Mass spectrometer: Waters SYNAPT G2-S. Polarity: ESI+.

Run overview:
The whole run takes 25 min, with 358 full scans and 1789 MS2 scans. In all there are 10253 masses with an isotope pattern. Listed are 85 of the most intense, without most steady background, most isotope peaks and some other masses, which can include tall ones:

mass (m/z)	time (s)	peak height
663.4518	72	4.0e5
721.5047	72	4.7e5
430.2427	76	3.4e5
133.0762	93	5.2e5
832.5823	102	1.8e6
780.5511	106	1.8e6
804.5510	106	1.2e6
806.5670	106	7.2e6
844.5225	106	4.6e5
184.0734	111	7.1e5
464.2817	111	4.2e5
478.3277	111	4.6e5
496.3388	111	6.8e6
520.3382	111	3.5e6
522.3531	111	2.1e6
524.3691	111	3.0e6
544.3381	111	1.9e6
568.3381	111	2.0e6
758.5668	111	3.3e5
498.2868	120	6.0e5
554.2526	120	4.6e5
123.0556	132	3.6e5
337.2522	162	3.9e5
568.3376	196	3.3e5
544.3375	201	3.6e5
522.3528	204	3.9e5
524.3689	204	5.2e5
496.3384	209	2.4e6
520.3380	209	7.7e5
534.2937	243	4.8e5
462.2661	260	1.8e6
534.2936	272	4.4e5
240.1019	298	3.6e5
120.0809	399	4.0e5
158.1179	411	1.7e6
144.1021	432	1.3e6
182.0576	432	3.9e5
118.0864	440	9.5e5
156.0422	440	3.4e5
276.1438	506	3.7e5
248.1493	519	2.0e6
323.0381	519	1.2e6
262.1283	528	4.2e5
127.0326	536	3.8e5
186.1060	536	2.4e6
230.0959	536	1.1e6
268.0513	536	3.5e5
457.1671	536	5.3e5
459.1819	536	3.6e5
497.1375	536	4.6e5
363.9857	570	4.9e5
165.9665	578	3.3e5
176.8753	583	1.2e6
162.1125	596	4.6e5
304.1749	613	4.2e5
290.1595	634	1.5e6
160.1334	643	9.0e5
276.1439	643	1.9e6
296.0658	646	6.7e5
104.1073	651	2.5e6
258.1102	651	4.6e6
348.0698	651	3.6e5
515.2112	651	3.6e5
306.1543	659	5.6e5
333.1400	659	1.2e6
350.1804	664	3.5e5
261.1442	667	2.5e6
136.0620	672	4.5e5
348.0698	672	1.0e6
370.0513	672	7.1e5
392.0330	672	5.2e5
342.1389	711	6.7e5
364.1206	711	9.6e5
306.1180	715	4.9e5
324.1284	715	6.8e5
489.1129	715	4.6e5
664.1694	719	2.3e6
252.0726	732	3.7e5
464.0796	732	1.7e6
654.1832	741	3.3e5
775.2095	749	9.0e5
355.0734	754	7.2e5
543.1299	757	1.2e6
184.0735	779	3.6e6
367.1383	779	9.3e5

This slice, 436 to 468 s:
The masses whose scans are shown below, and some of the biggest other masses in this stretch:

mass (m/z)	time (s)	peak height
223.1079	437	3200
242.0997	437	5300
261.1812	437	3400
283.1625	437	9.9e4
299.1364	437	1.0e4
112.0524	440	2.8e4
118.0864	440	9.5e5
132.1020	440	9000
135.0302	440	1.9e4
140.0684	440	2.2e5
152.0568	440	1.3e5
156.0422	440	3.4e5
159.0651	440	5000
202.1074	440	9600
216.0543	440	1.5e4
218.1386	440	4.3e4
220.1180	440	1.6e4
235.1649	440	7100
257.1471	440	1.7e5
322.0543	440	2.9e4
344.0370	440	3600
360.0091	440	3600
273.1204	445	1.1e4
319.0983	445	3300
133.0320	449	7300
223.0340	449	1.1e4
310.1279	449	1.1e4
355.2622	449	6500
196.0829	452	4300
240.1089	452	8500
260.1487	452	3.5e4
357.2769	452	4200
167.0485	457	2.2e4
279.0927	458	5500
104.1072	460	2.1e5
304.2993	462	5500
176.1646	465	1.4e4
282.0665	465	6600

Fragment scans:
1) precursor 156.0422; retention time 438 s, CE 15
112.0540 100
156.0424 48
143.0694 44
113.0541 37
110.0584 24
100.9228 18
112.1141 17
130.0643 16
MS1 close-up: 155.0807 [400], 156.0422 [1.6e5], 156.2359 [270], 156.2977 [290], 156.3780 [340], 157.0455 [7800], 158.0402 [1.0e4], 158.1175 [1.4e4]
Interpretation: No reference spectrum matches. No confident formula. Precursor loses CO2 to 112.0540.

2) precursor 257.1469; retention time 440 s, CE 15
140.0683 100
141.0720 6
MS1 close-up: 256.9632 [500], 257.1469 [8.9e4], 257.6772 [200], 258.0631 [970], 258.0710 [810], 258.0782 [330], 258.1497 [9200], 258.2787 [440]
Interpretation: Best ion formula, uncertain: C10H22N2NaO4+.
Peak formulas, by exact mass: 140.0683 = C5H11NNaO2+ (C5H11NO2 lost)

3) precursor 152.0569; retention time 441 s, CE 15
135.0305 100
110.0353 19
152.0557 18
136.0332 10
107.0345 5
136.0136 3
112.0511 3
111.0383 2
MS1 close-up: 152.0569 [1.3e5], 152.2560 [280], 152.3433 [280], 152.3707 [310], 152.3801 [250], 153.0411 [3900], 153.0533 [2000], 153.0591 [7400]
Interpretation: Ion formula C5H6N5O+; adduct and structure open.
Peak formulas, by exact mass: 107.0345 = C4H3N4+ (CH3NO lost); 110.0353 = C4H4N3O+ (CH2N2 lost); 135.0305 = C5H3N4O+ (NH3 lost); 152.0557 = C5H6N5O+ precursor

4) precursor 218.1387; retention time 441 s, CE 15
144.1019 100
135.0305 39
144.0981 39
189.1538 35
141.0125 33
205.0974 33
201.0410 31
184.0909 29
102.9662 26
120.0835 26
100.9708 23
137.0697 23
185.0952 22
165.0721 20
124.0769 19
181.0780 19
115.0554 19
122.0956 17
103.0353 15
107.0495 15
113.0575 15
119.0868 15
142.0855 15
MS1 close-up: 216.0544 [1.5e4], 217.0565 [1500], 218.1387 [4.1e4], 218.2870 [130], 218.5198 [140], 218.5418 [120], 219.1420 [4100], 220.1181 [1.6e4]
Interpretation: Best ion formula, uncertain: C10H20NO4+. Some main peaks are unassigned, so the spectrum may be mixed.

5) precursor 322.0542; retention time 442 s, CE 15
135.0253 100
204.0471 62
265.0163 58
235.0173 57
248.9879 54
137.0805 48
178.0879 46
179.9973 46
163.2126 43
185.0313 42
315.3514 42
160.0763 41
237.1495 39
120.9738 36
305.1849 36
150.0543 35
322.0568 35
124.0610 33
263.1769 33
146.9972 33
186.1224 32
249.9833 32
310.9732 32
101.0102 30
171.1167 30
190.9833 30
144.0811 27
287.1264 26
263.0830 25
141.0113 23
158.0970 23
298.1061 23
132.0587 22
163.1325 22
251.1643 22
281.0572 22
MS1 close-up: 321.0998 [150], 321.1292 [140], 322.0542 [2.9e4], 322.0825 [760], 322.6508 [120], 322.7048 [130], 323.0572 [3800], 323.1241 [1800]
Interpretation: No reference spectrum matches. No confident formula.

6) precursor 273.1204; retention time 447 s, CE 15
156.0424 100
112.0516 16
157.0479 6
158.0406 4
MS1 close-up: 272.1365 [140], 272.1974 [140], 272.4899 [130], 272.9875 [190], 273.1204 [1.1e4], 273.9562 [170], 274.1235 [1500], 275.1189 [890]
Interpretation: Ion formula C10H22KN2O4+; adduct and structure open. Another ion of the same compound would help confirm this.
Peak formulas, by exact mass: 112.0516 = C4H11KN+ (C6H11NO4 lost); 156.0424 = C5H11KNO2+ (C5H11NO2 lost)

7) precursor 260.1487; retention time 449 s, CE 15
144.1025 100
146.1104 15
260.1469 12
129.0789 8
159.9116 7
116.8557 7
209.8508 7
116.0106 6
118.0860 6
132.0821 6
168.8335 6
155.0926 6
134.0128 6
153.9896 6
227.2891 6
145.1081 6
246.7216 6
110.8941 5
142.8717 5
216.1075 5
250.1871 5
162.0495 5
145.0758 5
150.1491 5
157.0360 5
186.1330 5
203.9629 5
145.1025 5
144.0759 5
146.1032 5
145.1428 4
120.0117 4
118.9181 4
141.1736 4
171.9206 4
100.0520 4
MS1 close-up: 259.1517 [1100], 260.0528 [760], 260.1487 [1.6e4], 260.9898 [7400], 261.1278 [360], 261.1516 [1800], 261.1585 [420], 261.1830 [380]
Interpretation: Best ion formula, uncertain: C12H22NO5+.
Peak formulas, by exact mass: 118.0860 = C5H12NO2+ (C7H10O3 lost); 144.1025 = C7H14NO2+ (C5H8O3 lost); 260.1469 = C12H22NO5+ precursor

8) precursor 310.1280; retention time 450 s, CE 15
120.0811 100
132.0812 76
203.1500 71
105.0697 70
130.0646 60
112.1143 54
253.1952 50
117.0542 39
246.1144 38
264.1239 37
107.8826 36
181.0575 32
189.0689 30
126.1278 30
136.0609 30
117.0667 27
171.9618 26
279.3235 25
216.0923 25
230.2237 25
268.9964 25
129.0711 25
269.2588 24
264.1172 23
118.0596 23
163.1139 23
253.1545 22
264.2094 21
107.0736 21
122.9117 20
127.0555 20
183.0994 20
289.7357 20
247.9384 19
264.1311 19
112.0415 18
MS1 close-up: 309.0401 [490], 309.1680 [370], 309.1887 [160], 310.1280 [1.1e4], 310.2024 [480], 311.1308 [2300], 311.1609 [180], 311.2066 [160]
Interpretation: Best ion formula, uncertain: C15H20NO6+.

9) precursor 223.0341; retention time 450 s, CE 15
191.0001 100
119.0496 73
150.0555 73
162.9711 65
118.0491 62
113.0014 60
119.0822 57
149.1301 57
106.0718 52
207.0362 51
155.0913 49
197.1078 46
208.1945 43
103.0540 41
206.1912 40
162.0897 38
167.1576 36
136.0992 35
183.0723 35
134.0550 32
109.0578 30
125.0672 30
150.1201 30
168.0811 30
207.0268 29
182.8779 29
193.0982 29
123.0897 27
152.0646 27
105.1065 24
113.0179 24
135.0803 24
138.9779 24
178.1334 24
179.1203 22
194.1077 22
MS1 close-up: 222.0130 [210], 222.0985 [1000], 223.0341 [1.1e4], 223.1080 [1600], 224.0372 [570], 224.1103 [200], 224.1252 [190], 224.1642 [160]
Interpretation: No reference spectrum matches. No confident formula.

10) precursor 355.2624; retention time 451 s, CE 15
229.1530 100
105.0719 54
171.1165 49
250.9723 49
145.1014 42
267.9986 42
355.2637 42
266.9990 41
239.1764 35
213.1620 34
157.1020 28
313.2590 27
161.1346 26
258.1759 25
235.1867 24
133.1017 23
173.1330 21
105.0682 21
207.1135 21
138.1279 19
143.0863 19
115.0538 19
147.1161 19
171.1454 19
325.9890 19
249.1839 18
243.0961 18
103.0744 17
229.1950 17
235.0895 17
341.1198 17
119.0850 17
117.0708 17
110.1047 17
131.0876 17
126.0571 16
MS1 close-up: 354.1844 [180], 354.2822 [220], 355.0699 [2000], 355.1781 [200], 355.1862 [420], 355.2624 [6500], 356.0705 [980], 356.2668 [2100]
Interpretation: Best ion formula, uncertain: C24H35O2+. Some main peaks are unassigned, so the spectrum may be mixed.

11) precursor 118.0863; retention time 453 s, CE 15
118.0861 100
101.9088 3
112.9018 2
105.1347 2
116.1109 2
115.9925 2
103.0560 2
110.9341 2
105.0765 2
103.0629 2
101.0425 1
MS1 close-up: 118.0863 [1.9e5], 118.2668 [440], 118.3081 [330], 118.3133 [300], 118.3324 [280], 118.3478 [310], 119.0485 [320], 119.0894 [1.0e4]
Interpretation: Best ion formula, uncertain: C5H12NO2+. A better scan would help confirm this.

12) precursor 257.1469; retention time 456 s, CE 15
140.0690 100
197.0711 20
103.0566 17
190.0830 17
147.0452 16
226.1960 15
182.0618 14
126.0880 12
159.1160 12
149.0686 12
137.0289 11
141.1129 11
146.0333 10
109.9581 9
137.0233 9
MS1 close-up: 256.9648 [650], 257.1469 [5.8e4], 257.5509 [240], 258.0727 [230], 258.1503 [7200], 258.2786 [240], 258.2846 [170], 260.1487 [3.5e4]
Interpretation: Comes out with scan 6, and the two masses fit one molecule, C10H22N2O4, as [M+K]+ there and [M+Na]+ here. That would make the ion C10H22N2NaO4+.
Peak formulas, by exact mass: 126.0880 = C5H13NNaO+ (C5H9NO3 lost); 140.0690 = C5H11NNaO2+ (C5H11NO2 lost)

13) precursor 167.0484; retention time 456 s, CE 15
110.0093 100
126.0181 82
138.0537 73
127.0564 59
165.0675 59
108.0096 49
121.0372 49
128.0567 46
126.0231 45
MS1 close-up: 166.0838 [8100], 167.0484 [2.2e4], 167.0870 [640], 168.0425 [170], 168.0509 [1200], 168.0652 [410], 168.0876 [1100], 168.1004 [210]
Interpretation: Best ion formula, uncertain: C4H11N2O3S+. This spectrum alone may not be enough to confirm it. Some main peaks are unassigned, so the spectrum may be mixed.

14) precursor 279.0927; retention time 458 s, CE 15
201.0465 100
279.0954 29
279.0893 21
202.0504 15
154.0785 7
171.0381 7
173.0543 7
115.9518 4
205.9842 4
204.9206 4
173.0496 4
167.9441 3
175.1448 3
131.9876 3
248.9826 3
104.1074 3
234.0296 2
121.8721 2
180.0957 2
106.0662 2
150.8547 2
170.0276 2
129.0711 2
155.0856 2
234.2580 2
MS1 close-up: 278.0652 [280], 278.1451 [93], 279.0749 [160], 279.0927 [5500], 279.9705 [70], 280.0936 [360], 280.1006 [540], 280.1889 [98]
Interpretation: Tentatively Triphenylphosphine oxide, O=P(c1ccccc1)(c1ccccc1)c1ccccc1 (C18H15OP, [M+H]+). Likely class: Benzene and substituted derivatives. A better scan would help confirm this.
Peak formulas, by exact mass: 201.0465 = C12H10OP+ (C6H6 lost); 279.0954 = C18H16OP+ precursor
Chance of each structure for C18H15OP [M+H]+: Triphenylphosphine oxide, O=P(c1ccccc1)(c1ccccc1)c1ccccc1: 69%; other: 31%

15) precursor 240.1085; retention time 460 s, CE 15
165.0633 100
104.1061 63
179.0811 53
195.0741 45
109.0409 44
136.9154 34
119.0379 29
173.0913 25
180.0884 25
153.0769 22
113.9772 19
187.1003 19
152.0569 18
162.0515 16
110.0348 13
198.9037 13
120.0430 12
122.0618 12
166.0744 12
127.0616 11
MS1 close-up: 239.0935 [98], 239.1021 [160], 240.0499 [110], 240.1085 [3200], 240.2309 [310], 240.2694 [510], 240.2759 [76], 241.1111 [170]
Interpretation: Best ion formula, uncertain: C9H14N5O3+.

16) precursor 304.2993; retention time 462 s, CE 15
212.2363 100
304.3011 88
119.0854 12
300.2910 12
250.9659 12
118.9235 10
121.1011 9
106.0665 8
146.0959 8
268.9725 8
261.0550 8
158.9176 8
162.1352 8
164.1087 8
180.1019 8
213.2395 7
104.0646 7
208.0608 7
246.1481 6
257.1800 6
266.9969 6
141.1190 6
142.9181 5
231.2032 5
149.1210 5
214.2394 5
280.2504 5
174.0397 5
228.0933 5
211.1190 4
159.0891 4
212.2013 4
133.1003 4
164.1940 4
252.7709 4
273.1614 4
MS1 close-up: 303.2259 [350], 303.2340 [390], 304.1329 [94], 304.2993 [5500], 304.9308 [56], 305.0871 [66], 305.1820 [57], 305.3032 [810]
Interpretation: [M]+ of C21H38N; a weak lead is Benzododecinium, CCCCCCCCCCCC[N+](C)(C)Cc1ccccc1 or something close to it.
Peak formulas, by exact mass: 119.0854 = C9H11+ (C12H27N lost); 121.1011 = C9H13+ (C12H25N lost); 212.2363 = C14H30N+ (C7H8 lost); 304.3011 = C21H38N+ precursor

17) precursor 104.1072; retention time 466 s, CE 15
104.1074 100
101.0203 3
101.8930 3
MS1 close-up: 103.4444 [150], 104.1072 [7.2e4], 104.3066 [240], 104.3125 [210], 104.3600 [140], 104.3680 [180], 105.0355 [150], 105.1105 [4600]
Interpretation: Best ion formula, uncertain: C5H14NO+. May be an in-source fragment.

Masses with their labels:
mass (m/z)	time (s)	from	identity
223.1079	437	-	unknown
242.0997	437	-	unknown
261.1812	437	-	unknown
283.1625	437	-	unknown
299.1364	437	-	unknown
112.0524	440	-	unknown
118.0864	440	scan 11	tentatively C5H12NO2+, which with 140.0684, 156.0422, 235.1649, 257.1471 and 273.1204 fits [M+H]+ of C5H11NO2
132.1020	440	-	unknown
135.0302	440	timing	probably an in-source fragment of the molecule that gives 152.0568 (C5H6N5O+)
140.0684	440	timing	probably [M+Na]+ of the molecule that gives 118.0864 (tentatively C5H11NO2)
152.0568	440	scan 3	C5H6N5O+
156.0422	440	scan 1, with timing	probably [M+K]+ of the molecule that gives 118.0864 (tentatively C5H11NO2)
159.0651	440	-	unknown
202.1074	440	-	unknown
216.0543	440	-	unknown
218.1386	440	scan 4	tentatively C10H20NO4+ (the spectrum may be mixed)
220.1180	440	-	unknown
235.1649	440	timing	probably [2M+H]+ of the molecule that gives 118.0864 (tentatively C5H11NO2)
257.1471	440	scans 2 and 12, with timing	probably [2M+Na]+ of the molecule that gives 118.0864 (tentatively C5H11NO2)
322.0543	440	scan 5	unknown
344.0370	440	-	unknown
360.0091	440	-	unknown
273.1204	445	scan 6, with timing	probably [2M+K]+ of the molecule that gives 118.0864 (tentatively C5H11NO2)
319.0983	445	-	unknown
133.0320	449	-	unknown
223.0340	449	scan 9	unknown
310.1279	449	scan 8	tentatively C15H20NO6+
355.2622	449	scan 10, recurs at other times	tentatively C24H35O2+ (the spectrum may be mixed) (perhaps background, or a peak's tail)
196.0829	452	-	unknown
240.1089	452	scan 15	tentatively C9H14N5O3+
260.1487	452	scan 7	tentatively C12H22NO5+
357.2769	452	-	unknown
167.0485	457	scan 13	tentatively C4H11N2O3S+ (the spectrum may be mixed)
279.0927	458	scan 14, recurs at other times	tentatively Triphenylphosphine oxide, C18H15OP [M+H]+, usually a lab contaminant (perhaps background, or a peak's tail)
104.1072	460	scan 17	tentatively C5H14NO+
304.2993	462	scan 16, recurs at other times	tentatively Benzododecinium or an isomer, C21H38N [M]+, usually a lab contaminant (perhaps background, or a peak's tail)
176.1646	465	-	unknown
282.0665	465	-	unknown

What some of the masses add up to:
- At 440 s, 6 masses probably come from one molecule, C5H11NO2: 118.0864 [M+H]+, 140.0684 [M+Na]+, 156.0422 [M+K]+, 235.1649 [2M+H]+, 257.1471 [2M+Na]+ and 273.1204 [2M+K]+.